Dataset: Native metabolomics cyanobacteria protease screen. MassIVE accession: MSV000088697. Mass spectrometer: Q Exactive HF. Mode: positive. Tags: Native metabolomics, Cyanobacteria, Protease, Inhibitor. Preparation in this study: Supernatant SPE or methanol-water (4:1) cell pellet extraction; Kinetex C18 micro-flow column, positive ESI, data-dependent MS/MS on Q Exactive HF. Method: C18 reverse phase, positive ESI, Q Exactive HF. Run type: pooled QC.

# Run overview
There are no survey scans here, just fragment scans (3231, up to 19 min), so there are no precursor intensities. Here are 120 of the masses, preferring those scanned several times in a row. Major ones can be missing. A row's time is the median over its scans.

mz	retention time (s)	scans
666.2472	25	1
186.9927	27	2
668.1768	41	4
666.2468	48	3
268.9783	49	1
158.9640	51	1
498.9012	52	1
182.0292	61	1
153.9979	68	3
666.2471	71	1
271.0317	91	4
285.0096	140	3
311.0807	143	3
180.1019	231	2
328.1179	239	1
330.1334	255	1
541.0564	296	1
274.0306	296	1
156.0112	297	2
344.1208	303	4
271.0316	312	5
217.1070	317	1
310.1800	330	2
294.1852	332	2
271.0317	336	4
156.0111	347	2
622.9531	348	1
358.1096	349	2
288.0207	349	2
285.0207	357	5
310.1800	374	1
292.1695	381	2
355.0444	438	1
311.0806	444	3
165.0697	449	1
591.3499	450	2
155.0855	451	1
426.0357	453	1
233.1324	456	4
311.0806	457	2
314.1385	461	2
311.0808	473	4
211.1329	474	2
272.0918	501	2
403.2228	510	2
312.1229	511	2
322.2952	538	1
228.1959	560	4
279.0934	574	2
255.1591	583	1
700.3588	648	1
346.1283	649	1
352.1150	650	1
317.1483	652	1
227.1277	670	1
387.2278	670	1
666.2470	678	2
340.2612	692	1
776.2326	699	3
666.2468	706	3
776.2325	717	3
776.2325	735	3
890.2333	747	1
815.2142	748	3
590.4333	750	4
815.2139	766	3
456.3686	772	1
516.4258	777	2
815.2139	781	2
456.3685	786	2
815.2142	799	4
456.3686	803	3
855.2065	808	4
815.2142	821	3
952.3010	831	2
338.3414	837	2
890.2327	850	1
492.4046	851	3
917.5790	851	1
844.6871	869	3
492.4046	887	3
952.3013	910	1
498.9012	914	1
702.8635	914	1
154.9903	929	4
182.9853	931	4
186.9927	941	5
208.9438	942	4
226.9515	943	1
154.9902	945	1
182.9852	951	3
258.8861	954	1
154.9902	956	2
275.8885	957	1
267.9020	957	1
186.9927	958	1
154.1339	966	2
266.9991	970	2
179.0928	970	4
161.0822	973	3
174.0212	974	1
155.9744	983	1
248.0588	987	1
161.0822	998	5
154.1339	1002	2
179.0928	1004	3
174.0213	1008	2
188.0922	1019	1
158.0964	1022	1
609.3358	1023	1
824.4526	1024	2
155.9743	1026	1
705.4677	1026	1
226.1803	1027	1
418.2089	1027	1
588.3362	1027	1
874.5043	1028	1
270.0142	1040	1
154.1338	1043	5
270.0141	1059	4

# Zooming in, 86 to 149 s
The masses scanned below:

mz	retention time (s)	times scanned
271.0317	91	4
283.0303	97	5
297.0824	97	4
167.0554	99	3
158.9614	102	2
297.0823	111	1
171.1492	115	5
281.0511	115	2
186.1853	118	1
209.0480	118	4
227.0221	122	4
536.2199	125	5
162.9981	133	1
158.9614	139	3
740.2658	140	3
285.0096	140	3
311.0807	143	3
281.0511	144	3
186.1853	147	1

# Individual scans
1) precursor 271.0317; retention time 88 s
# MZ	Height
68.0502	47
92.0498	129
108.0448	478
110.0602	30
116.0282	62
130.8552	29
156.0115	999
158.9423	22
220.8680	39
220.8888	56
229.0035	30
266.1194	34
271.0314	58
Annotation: [M+H]+, C9H10N4O2S2, Cc1nnc(NS(=O)(=O)c2ccc(N)cc2)s1, sulfamethizole [level 2] Regioisomers cannot be ruled out by MS2.
Assigned peaks: 271.0314: precursor | 156.0115: C6H6NO2S+ from *S(=O)(=O)c1ccc(N)cc1 | 116.0282: C3H6N3S+ | 110.0602: C6H8NO+ | 108.0448: C6H6NO+ | 92.0498: C6H6N+ from *c1ccc(N)cc1 | 68.0502: C4H6N+

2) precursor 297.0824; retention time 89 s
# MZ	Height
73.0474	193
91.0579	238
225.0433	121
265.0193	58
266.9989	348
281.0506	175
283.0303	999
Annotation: Likely iron adduct ion: FeC10H25O4S+.

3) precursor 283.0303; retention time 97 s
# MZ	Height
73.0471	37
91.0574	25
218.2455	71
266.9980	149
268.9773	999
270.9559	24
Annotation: Likely inorganic or metal-containing ion.

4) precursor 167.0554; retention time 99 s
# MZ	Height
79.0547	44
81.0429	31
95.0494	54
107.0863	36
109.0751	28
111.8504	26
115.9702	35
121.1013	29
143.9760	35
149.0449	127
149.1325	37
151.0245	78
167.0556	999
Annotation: Likely siloxane background ion.

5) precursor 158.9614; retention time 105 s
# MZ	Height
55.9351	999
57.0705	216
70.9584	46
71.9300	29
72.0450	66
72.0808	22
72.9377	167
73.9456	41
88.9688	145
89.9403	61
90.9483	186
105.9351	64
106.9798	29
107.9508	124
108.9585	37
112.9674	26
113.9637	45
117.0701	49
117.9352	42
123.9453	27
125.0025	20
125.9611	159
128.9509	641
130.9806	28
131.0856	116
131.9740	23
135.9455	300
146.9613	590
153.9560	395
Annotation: Likely salt cluster ion.

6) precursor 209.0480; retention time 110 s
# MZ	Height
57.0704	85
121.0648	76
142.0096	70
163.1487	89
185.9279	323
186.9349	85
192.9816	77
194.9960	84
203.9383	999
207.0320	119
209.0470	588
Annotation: Likely inorganic or metal-containing ion.

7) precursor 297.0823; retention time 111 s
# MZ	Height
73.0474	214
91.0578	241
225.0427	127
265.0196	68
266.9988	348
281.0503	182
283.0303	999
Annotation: Likely iron adduct ion: FeC10H25O4S+.

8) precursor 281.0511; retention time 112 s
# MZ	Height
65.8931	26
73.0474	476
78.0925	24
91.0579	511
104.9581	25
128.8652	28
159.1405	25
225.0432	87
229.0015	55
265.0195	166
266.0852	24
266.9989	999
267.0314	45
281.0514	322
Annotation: Likely siloxane background ion.

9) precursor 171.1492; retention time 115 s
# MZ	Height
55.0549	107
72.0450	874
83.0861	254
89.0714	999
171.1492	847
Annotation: Ion C9H19N2O+, likely [M+H]+ of C9H18N2O; structure open.
Ranked candidates for C9H18N2O [M+H]+: 3-Cyclohexyl-1,1-dimethylurea, CN(C)C(=O)NC1CCCCC1 (28%) | other (72%)
Assigned peaks: 171.1492: precursor | 89.0714: C3H9N2O+ loss of C6H10 | 83.0861: C6H11+ loss of C3H8N2O | 72.0450: C3H6NO+ loss of C6H13N | 55.0549: C4H7+

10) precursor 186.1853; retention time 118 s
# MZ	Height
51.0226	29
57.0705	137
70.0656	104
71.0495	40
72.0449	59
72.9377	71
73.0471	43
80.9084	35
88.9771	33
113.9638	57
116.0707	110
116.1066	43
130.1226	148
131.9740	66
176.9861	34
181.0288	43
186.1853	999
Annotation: Ion C11H24NO+, likely [M+H]+ of C11H23NO; structure open.
Assigned peaks: 186.1853: precursor | 130.1226: C7H16NO+ loss of C4H8 | 116.1066: C6H14NO+ loss of C5H10 | 72.0449: C3H6NO+ | 71.0495: C4H7O+ | 70.0656: C4H8N+ | 57.0705: C4H9+ | 51.0226: C4H3+

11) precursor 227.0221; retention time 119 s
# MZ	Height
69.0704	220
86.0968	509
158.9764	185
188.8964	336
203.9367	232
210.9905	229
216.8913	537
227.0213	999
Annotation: Likely inorganic or metal-containing ion. This scan alone may not settle the call.

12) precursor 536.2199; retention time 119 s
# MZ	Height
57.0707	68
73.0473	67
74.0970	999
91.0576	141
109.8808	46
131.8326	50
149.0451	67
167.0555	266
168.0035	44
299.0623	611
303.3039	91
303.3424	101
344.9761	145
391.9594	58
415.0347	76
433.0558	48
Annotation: Likely siloxane background ion.

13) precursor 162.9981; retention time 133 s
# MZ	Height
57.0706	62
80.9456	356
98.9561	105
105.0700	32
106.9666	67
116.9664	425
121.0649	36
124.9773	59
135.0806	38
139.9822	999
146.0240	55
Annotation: Likely inorganic or metal-containing ion.

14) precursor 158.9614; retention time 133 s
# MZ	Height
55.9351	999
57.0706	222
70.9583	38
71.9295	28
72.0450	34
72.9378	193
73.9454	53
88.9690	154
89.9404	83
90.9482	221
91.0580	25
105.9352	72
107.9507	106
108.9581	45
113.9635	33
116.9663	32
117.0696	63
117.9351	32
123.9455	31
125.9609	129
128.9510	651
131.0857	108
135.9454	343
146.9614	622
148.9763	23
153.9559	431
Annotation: Likely salt cluster ion.

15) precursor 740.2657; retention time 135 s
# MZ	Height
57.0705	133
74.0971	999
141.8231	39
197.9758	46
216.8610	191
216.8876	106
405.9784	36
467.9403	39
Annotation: Low-mass fragments fit 74.0971 C4H12N+, 57.0705 C4H9+.

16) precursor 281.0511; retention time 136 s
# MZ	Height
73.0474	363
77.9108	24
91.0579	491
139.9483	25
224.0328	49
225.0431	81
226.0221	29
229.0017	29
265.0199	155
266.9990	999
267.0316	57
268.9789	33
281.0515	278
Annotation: Likely siloxane background ion.

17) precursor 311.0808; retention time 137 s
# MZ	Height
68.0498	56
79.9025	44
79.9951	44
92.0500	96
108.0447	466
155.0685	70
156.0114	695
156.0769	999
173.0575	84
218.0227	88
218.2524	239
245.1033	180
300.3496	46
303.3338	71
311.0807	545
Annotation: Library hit: Sulfadimethoxine; C12H14N4O4S; [M+H]+; COc1cc(NS(=O)(=O)c2ccc(N)cc2)nc(OC)n1. No standard was run, so an isomer is possible.
Assigned peaks: 311.0807: precursor | 245.1033: C12H13N4O2+ loss of H2O2S | 218.0227: C6H8N3O4S+ from *S(=O)(=O)Nc1cc(OC)nc(OC)n1 | 156.0769: C6H10N3O2+ from *Nc1cc(OC)nc(OC)n1 | 156.0114: C6H6NO2S+ from *S(=O)(=O)c1ccc(N)cc1 | 108.0447: C6H6NO+ | 92.0500: C6H6N+ from *c1ccc(N)cc1

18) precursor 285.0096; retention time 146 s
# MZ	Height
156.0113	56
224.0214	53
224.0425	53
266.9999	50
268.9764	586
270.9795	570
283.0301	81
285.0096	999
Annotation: Likely inorganic or metal-containing ion.

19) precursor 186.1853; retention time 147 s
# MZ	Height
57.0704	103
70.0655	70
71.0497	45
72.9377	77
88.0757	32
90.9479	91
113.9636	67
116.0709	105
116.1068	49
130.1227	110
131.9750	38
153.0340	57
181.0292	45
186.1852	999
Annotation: Ion C11H24NO+, likely [M+H]+ of C11H23NO; structure open.

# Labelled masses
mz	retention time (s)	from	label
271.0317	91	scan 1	putatively sulfamethizole, C9H10N4O2S2 [M+H]+, often an added standard
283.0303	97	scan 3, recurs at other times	probably an inorganic or metal-containing ion (perhaps background, or a peak's tail)
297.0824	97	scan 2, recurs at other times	probably an iron adduct ion (perhaps background, or a peak's tail)
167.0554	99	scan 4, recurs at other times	probably a siloxane background ion (perhaps background, or a peak's tail)
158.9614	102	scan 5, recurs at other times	probably a salt cluster ion (perhaps background, or a peak's tail)
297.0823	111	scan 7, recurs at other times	probably an iron adduct ion (perhaps background, or a peak's tail)
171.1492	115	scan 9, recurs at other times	probably C9H18N2O [M+H]+ (perhaps background, or a peak's tail)
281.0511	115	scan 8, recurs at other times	probably a siloxane background ion (perhaps background, or a peak's tail)
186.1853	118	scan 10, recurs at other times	probably C11H23NO [M+H]+ (perhaps background, or a peak's tail)
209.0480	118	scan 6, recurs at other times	probably an inorganic or metal-containing ion (perhaps background, or a peak's tail)
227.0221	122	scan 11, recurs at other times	probably an inorganic or metal-containing ion (perhaps background, or a peak's tail)
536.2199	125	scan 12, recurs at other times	probably a siloxane background ion (perhaps background, or a peak's tail)
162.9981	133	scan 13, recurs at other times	probably an inorganic or metal-containing ion (perhaps background, or a peak's tail)
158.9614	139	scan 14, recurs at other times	probably a salt cluster ion (perhaps background, or a peak's tail)
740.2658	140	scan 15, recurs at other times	no label (perhaps background, or a peak's tail)
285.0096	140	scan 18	probably an inorganic or metal-containing ion
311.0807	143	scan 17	putatively Sulfadimethoxine, C12H14N4O4S [M+H]+, often an added standard
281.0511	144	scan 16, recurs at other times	probably a siloxane background ion (perhaps background, or a peak's tail)
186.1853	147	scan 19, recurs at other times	probably C11H23NO [M+H]+ (perhaps background, or a peak's tail)